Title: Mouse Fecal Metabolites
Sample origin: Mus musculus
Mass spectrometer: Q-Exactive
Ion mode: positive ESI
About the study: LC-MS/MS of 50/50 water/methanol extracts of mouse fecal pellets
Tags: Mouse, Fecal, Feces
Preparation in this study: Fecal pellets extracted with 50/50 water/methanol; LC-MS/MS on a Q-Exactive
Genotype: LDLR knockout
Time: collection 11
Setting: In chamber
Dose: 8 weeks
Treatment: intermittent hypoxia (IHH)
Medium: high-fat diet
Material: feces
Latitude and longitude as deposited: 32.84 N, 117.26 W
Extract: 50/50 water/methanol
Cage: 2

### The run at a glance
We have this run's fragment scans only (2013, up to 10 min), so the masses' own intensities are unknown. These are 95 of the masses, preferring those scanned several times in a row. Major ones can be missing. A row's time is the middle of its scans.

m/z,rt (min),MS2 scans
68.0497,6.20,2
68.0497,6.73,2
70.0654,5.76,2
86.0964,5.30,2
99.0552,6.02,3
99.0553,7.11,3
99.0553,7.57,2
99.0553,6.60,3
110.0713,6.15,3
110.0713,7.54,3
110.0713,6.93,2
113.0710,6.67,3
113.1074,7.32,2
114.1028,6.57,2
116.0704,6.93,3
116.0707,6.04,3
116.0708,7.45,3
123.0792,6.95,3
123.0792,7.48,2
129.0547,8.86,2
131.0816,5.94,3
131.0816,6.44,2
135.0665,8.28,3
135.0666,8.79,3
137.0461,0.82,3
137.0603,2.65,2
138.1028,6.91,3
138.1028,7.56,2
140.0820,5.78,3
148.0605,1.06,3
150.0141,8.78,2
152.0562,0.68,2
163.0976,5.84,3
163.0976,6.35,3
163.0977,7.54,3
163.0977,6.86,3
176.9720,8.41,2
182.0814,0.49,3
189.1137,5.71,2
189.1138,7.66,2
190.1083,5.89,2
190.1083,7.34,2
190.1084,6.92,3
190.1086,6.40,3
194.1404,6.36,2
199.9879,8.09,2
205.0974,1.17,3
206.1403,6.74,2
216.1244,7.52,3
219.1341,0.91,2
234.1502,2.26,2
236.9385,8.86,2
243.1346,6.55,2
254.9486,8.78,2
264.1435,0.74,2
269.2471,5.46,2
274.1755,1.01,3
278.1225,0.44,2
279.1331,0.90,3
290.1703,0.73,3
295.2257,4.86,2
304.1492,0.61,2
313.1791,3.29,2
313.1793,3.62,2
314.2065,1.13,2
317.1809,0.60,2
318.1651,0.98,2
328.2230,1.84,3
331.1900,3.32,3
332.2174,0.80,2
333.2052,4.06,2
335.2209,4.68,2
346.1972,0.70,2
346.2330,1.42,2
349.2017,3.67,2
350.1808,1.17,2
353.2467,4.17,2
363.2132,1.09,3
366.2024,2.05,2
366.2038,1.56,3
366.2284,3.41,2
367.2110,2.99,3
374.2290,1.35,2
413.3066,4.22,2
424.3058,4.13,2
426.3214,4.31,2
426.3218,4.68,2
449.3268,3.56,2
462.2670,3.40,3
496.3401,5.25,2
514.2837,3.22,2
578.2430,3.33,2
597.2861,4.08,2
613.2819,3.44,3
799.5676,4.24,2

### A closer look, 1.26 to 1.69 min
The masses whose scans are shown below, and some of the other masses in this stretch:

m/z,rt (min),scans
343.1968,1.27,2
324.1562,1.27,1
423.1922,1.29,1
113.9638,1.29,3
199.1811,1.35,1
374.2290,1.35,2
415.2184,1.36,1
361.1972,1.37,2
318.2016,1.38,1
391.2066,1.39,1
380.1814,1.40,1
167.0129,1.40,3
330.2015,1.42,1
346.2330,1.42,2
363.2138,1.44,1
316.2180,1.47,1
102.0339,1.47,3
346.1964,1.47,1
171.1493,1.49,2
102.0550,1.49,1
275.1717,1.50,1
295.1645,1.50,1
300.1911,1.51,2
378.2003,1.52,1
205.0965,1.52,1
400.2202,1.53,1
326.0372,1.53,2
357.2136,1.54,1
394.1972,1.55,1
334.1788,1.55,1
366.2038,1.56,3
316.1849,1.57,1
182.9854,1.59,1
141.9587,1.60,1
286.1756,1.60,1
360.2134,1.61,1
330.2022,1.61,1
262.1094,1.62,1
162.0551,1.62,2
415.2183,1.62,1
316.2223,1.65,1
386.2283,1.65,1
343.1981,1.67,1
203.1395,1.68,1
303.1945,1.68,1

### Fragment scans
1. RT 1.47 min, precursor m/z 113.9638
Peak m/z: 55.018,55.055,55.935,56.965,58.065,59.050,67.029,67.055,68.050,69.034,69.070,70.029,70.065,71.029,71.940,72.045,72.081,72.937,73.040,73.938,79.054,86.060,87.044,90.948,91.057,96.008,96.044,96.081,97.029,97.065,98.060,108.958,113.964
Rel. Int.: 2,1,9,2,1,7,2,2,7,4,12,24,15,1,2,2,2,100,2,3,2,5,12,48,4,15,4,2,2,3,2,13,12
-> Likely iron adduct ion: FeC2H4NO+. Confidence 0.97.

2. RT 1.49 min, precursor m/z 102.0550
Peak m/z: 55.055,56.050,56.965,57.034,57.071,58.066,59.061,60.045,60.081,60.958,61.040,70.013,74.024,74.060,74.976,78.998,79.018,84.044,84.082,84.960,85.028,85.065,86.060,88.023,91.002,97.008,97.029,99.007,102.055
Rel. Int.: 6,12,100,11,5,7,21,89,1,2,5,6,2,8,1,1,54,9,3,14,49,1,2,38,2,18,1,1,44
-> Ion formula C4H8NO2+; adduct and structure open. Some main peaks are unassigned, so the spectrum may be mixed.

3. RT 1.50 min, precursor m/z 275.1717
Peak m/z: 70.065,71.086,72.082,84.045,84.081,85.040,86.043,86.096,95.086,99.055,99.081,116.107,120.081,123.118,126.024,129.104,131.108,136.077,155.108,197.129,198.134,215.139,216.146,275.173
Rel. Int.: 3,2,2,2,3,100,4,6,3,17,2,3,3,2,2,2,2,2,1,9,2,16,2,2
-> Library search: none. Formula candidates: C11H23N4O4+, score 0.19. By mass alone: 99.055 C4H7N2O+, 86.096 C5H12N+, 85.040 C3H5N2O+.

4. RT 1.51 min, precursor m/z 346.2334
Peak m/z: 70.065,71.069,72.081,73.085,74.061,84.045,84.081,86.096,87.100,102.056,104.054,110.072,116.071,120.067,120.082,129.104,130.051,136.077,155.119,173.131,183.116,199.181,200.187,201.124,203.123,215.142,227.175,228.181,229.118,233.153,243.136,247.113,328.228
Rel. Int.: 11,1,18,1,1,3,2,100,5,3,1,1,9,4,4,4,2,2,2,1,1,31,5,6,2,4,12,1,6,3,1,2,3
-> Tentatively Leu-Leu-Thr, CC(C)CC(N)C(=O)NC(CC(C)C)C(=O)NC(C(=O)O)C(C)O or a related isomer (C16H31N3O5, [M+H]+). Confidence 0.51. Likely class: Polypeptides.
Assigned peaks: 229.118 C10H17N2O4+; 227.175 C12H23N2O2+; 215.142 C15H19O+; 201.124 C9H17N2O3+; 199.181 C11H23N2O+; 116.071 C5H10NO2+; 86.096 C5H12N+; 72.081 C4H10N+; 70.065 C4H8N+

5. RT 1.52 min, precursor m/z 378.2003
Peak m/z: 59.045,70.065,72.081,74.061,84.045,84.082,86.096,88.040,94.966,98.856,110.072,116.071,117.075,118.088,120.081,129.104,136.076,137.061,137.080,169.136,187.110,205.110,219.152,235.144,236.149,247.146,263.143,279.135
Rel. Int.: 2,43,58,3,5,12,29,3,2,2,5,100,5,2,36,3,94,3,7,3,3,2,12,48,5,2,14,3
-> Tentatively Val-Tyr-Pro, CC(C)C(N)C(=O)NC(Cc1ccc(O)cc1)C(=O)N1CCCC1C(=O)O or a related isomer (C19H27N3O5, [M+H]+). Confidence 0.52. Likely class: Carboxylic acids and derivatives.
Assigned peaks: 263.143 C17H17N3+•; 235.144 C13H19N2O2+; 136.076 C8H10NO+; 120.081 C8H10N+; 116.071 C5H10NO2+; 110.072 C5H8N3+; 86.096 C5H12N+; 84.082 C5H10N+; 84.045 C4H6NO+; 72.081 C4H10N+; 70.065 C4H8N+
Possible structures for C19H27N3O5 [M+H]+ (probability): 0.25 Val-Tyr-Pro, CC(C)C(N)C(=O)NC(Cc1ccc(O)cc1)C(=O)N1CCCC1C(=O)O; 0.21 Tyr-Val-Pro, CC(C)C(NC(=O)C(N)Cc1ccc(O)cc1)C(=O)N1CCCC1C(=O)O; 0.54 other

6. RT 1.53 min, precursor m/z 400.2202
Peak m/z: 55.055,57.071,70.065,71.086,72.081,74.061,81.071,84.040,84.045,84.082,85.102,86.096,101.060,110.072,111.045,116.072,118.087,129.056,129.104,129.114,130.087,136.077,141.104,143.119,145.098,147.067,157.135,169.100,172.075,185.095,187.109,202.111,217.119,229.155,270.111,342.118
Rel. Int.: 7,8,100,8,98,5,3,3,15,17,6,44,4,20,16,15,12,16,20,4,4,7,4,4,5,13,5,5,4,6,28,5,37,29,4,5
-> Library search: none. No confident formula. By mass alone: 136.077 C8H10NO+, 118.087 C5H12NO2+, 86.096 C5H12N+, 85.102 C6H13+, 84.082 C5H10N+, 84.045 C4H6NO+, 72.081 C4H10N+, 71.086 C5H11+, 70.065 C4H8N+, 57.071 C4H9+, 55.055 C4H7+. Commonly read as 86.096 (leucine or isoleucine immonium), 84.082 (lysine or pipecolate immonium), 84.045 (glutamate or glutamine fragment), though other structures fit.

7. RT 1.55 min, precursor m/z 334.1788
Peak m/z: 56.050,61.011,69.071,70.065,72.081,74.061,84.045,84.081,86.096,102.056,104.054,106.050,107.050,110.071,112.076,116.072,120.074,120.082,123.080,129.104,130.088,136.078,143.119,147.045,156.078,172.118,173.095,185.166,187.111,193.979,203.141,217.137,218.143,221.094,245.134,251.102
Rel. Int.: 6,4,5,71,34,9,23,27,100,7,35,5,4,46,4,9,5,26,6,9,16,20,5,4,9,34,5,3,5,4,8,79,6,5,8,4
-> C14H28N3O4S+; most likely C14H27N3O4S as [M+H]+. No structure assigned. Confidence 0.76.
Assigned peaks: 221.094 C8H17N2O3S+; 217.137 C10H21N2OS+; 143.119 C7H15N2O+; 123.080 C8H11O+; 116.072 C5H10NO2+; 110.071 C5H8N3+; 107.050 C7H7O+; 106.050 C3H8NO3+; 104.054 C4H10NS+; 102.056 C4H8NO2+; 86.096 C5H12N+; 84.081 C5H10N+; 84.045 C4H6NO+; 74.061 C3H8NO+; 72.081 C4H10N+; 70.065 C4H8N+; 69.071 C5H9+; 56.050 C3H6N+

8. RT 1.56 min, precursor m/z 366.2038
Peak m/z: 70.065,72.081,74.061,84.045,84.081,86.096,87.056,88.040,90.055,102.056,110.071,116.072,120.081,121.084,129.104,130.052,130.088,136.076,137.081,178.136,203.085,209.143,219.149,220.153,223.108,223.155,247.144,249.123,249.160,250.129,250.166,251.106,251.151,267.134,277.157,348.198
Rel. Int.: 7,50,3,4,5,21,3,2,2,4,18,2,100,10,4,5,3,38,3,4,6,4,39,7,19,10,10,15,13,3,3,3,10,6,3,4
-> Tentatively Val-Phe-Thr, CC(C)C(N)C(=O)NC(Cc1ccccc1)C(=O)NC(C(=O)O)C(C)O or a related isomer (C18H27N3O5, [M+H]+). Confidence 0.69. Likely class: Polypeptides.
Assigned peaks: 267.134 C13H19N2O4+ loss of C5H9NO; 249.160 C14H21N2O2+; 249.123 C13H17N2O3+; 247.144 C14H19N2O2+; 223.155 C10H23O5+; 223.108 C11H15N2O3+; 219.149 C13H19N2O+; 203.085 C16H11+; 136.076 C8H10NO+; 120.081 C8H10N+; 110.071 C5H8N3+; 102.056 C4H8NO2+; 86.096 C5H12N+; 84.081 C5H10N+; 84.045 C4H6NO+; 72.081 C4H10N+; 70.065 C4H8N+

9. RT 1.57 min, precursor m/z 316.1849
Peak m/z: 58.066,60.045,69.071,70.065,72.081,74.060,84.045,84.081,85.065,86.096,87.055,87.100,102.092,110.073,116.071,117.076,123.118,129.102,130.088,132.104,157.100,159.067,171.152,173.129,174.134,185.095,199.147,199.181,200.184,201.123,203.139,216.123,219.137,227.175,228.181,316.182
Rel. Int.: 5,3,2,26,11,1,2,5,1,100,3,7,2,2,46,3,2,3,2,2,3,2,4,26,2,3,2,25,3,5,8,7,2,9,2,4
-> C14H26N3O5+; most likely C14H25N3O5 as [M+H]+. No structure assigned. Confidence 0.99. Likely class: Carboxylic acids and derivatives.
Assigned peaks: 227.175 C12H23N2O2+ loss of C2H3NO3; 216.123 C10H18NO4+; 203.139 C9H19N2O3+; 201.123 C9H17N2O3+; 199.181 C11H23N2O+; 173.129 C8H17N2O2+; 116.071 C5H10NO2+; 86.096 C5H12N+; 84.081 C5H10N+; 72.081 C4H10N+; 70.065 C4H8N+; 58.066 C3H8N+
Possible structures for C14H25N3O5 [M+H]+ (probability): 0.17 Ser-Ile-Pro, CCC(C)C(NC(=O)C(N)CO)C(=O)N1CCCC1C(=O)O; 0.05 Ser-Leu-Pro, CC(C)CC(NC(=O)C(N)CO)C(=O)N1CCCC1C(=O)O; 0.05 Ile-Ser-Pro, CCC(C)C(N)C(=O)NC(CO)C(=O)N1CCCC1C(=O)O; 0.73 other

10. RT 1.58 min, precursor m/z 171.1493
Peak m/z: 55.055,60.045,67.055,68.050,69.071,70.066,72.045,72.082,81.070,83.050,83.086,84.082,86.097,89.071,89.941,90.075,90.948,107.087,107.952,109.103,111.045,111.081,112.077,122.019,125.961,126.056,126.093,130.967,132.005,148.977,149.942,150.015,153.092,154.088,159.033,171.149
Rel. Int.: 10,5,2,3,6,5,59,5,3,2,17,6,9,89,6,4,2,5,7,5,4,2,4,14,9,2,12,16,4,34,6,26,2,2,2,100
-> [M+H]+ of C9H18N2O; best candidate, uncertain: 3-Cyclohexyl-1,1-dimethylurea, CN(C)C(=O)NC1CCCCC1. Confidence 0.61.
Assigned peaks: 171.149 C9H19N2O+ (precursor); 112.077 C6H10NO+ loss of C3H9N; 89.071 C3H9N2O+ loss of C6H10; 86.097 C5H12N+ loss of C4H7NO; 84.082 C5H10N+ loss of C4H9NO; 83.086 C6H11+ loss of C3H8N2O; 72.082 C4H10N+ loss of C5H9NO; 72.045 C3H6NO+ loss of C6H13N; 70.066 C4H8N+; 69.071 C5H9+; 60.045 C2H6NO+; 55.055 C4H7+
Possible structures for C9H18N2O [M+H]+ (probability): 0.61 3-Cyclohexyl-1,1-dimethylurea, CN(C)C(=O)NC1CCCCC1; 0.39 other

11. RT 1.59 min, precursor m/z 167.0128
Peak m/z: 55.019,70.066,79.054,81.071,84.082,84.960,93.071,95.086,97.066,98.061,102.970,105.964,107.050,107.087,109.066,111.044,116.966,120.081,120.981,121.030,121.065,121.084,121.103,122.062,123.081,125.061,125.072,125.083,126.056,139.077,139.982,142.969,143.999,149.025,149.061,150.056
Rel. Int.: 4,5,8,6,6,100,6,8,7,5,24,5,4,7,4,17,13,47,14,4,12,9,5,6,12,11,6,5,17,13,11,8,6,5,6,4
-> Likely inorganic or metal-containing ion. A better scan would help confirm this. Confidence 0.78.

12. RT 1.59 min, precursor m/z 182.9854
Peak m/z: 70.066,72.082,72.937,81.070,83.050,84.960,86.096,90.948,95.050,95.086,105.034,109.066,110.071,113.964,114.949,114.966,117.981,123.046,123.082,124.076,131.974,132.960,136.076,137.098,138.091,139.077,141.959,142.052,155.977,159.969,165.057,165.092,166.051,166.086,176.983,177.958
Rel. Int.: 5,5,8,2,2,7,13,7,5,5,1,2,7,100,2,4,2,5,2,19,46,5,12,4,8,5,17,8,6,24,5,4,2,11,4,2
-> Likely inorganic or metal-containing ion. Confidence 0.80.

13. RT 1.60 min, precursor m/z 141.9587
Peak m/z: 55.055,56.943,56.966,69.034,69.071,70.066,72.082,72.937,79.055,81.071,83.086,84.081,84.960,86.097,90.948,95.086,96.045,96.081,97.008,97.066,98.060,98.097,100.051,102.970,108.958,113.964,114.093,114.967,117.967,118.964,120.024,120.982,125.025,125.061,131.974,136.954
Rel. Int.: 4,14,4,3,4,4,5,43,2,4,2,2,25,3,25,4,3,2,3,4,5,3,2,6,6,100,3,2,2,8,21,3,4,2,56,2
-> Likely inorganic or metal-containing ion. Confidence 0.80.

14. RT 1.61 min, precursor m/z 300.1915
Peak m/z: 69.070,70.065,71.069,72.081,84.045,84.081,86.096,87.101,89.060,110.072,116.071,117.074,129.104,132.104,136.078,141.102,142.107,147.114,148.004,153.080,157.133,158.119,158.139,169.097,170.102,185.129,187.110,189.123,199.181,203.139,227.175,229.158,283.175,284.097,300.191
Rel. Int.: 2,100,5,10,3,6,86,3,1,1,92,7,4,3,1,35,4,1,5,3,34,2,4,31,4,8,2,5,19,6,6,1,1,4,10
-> Tentatively Ala-Pro-Ile, CCC(C)C(NC(=O)C1CCCN1C(=O)C(C)N)C(=O)O or a related isomer (C14H25N3O4, [M+H]+). Confidence 0.51. Likely class: Carboxylic acids and derivatives.
Assigned peaks: 300.191 C14H26N3O4+ (precursor); 227.175 C12H23N2O2+ loss of C2H3NO2; 203.139 C9H19N2O3+ loss of C5H7NO; 199.181 C11H23N2O+; 189.123 C8H17N2O3+; 185.129 C9H17N2O2+; 169.097 C8H13N2O2+; 157.133 C8H17N2O+; 141.102 C7H13N2O+; 116.071 C5H10NO2+; 86.096 C5H12N+; 84.081 C5H10N+; 72.081 C4H10N+; 70.065 C4H8N+
Possible structures for C14H25N3O4 [M+H]+ (probability): 0.10 Ala-Pro-Ile, CCC(C)C(NC(=O)C1CCCN1C(=O)C(C)N)C(=O)O; 0.05 Ala-Pro-Leu, CC(C)CC(NC(=O)C1CCCN1C(=O)C(C)N)C(=O)O; 0.85 other

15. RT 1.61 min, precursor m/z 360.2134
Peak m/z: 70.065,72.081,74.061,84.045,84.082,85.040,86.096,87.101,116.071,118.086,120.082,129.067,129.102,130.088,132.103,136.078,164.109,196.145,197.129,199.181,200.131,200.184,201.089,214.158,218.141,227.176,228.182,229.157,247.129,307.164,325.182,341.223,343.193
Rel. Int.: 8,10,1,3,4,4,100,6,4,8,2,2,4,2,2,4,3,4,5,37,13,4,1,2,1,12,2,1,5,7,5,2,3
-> Tentatively Leu-Leu-Asp, CC(C)CC(N)C(=O)NC(CC(C)C)C(=O)NC(CC(=O)O)C(=O)O or a related isomer (C16H29N3O6, [M+H]+). Confidence 0.51.
Assigned peaks: 307.164 C16H23N2O4+ loss of 2 H2O + NH3; 247.129 C10H19N2O5+; 227.176 C12H23N2O2+; 200.131 C13H16N2+•; 199.181 C11H23N2O+; 197.129 C10H17N2O2+; 129.102 C6H13N2O+; 118.086 C5H12NO2+; 86.096 C5H12N+; 84.082 C5H10N+; 72.081 C4H10N+; 70.065 C4H8N+
Possible structures for C16H29N3O6 [M+H]+ (probability): 0.30 Leu-Leu-Asp, CC(C)CC(N)C(=O)NC(CC(C)C)C(=O)NC(CC(=O)O)C(=O)O; 0.07 Leu-Ile-Asp, CCC(C)C(NC(=O)C(N)CC(C)C)C(=O)NC(CC(=O)O)C(=O)O; 0.05 Ile-Leu-Asp, CCC(C)C(N)C(=O)NC(CC(C)C)C(=O)NC(CC(=O)O)C(=O)O; 0.05 Ile-Ile-Asp, CCC(C)C(N)C(=O)NC(C(=O)NC(CC(=O)O)C(=O)O)C(C)CC; 0.53 other

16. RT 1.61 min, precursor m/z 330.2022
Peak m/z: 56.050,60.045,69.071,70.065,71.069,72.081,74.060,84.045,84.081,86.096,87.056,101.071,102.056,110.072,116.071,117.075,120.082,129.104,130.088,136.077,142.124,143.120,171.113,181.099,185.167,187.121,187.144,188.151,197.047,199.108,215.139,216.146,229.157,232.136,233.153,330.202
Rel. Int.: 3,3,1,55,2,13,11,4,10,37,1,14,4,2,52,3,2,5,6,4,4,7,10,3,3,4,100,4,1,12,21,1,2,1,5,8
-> C15H28N3O5+; most likely C15H27N3O5 as [M+H]+. No structure assigned. Confidence 0.97. Likely class: Carboxylic acids and derivatives.
Assigned peaks: 330.202 C15H28N3O5+ (precursor); 215.139 C10H19N2O3+; 199.108 C9H15N2O3+; 187.144 C9H19N2O2+; 171.113 C8H15N2O2+; 116.071 C5H10NO2+; 101.071 C4H9N2O+; 86.096 C5H12N+; 84.081 C5H10N+; 84.045 C4H6NO+; 74.060 C3H8NO+; 72.081 C4H10N+; 70.065 C4H8N+
Possible structures for C15H27N3O5 [M+H]+ (probability): 0.17 Thr-Ile-Pro, CCC(C)C(NC(=O)C(N)C(C)O)C(=O)N1CCCC1C(=O)O; 0.09 Thr-Leu-Pro, CC(C)CC(NC(=O)C(N)C(C)O)C(=O)N1CCCC1C(=O)O; 0.74 other

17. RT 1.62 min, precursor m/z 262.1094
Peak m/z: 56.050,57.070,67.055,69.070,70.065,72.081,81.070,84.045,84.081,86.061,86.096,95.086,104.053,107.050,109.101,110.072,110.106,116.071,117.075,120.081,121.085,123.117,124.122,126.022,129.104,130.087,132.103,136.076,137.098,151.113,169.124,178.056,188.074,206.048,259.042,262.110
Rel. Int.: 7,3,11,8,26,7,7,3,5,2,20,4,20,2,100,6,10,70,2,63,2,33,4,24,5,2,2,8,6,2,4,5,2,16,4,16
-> Ion formula probably C11H20NO4S+. A better scan would help confirm this. Confidence 0.89.
Assigned peaks: 262.110 C11H20NO4S+ (precursor); 206.048 C7H12NO4S+ loss of C4H8; 136.076 C8H10NO+; 126.022 C2H8NO3S+; 123.117 C9H15+; 120.081 C8H10N+; 116.071 C5H10NO2+; 109.101 C8H13+; 104.053 C4H10NS+; 86.096 C5H12N+; 84.081 C5H10N+; 81.070 C6H9+; 72.081 C4H10N+; 70.065 C4H8N+; 69.070 C5H9+; 67.055 C5H7+; 56.050 C3H6N+

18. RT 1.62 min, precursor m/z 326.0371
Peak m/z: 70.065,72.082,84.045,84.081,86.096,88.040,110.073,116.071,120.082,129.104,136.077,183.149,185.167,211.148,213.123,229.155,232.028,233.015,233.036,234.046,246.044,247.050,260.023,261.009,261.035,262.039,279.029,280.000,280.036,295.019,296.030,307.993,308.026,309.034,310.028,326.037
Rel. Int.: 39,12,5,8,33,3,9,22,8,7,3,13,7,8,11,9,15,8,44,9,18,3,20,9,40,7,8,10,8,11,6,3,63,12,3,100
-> [M+H]+ of C11H11N5O3S2, probably Urothion, CSc1c(C(O)CO)sc2nc3nc(N)[nH]c(=O)c3nc12. Confidence 0.76. Likely class: Pteridines and derivatives.
Assigned peaks: 326.037 C11H12N5O3S2+ (precursor); 309.034 C11H11N5O2S2+•; 308.026 C11H10N5O2S2+ loss of H2O; 295.019 C10H9N5O2S2+•; 260.023 C10H6N5O2S+; 246.044 C10H8N5OS+ loss of CH4O2S; 233.036 C9H7N5OS+•; 233.015 C6H9N4O2S2+ loss of C5H3NO; 232.028 C9H6N5OS+ loss of C2H6O2S; 88.040 C3H6NO2+; 84.045 C4H6NO+; 70.065 C4H8N+
Possible structures for C11H11N5O3S2 [M+H]+ (probability): 0.76 Urothion, CSc1c(C(O)CO)sc2nc3nc(N)[nH]c(=O)c3nc12; 0.24 other

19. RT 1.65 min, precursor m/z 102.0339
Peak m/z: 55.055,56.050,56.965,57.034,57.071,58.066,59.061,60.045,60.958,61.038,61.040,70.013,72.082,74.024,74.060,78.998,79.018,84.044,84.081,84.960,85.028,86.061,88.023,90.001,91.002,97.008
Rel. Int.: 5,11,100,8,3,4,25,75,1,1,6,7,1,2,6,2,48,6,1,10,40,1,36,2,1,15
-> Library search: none. No confident formula.

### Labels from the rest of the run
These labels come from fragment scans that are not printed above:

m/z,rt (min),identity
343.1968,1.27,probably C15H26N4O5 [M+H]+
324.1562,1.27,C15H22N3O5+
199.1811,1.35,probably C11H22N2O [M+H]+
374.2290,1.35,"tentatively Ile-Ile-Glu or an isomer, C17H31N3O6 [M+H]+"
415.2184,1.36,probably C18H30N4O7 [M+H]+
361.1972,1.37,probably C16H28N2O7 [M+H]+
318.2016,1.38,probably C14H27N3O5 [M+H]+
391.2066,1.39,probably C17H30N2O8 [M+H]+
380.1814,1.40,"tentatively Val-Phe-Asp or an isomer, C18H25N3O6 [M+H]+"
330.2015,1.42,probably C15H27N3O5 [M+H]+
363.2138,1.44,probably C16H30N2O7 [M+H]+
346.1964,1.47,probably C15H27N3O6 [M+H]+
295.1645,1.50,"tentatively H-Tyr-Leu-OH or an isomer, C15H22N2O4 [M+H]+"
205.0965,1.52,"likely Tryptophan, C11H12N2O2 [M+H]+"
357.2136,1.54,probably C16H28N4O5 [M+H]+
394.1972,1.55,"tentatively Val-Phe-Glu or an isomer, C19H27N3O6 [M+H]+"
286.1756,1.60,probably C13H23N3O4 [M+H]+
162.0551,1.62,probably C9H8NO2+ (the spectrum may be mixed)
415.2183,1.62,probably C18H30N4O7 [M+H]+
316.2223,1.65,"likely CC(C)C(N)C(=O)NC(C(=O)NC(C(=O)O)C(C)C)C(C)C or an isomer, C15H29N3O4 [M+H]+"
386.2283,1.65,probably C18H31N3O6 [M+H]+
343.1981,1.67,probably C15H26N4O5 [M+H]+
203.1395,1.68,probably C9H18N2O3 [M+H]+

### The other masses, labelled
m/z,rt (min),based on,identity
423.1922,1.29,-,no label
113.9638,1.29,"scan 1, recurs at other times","probably an iron adduct ion (perhaps background, or a peak's tail)"
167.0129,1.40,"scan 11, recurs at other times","probably an inorganic or metal-containing ion (perhaps background, or a peak's tail)"
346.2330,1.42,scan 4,"tentatively Leu-Leu-Thr or an isomer, C16H31N3O5 [M+H]+"
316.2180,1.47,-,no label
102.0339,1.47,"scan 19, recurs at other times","no label (perhaps background, or a peak's tail)"
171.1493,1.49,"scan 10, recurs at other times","tentatively 3-Cyclohexyl-1,1-dimethylurea, C9H18N2O [M+H]+ (perhaps background, or a peak's tail)"
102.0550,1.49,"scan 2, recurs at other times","probably C4H8NO2+ (the spectrum may be mixed) (perhaps background, or a peak's tail)"
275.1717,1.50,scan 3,no label
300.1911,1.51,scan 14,"tentatively Ala-Pro-Ile or an isomer, C14H25N3O4 [M+H]+"
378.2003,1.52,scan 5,"tentatively Val-Tyr-Pro or an isomer, C19H27N3O5 [M+H]+"
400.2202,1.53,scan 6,no label
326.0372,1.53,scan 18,"likely Urothion, C11H11N5O3S2 [M+H]+"
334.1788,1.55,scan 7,probably C14H27N3O4S [M+H]+
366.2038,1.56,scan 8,"tentatively Val-Phe-Thr or an isomer, C18H27N3O5 [M+H]+"
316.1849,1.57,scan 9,probably C14H25N3O5 [M+H]+
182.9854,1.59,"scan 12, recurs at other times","probably an inorganic or metal-containing ion (perhaps background, or a peak's tail)"
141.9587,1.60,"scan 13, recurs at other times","probably an inorganic or metal-containing ion (perhaps background, or a peak's tail)"
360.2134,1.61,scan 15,"tentatively Leu-Leu-Asp or an isomer, C16H29N3O6 [M+H]+"
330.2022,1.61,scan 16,probably C15H27N3O5 [M+H]+
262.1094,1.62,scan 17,tentatively C11H20NO4S+
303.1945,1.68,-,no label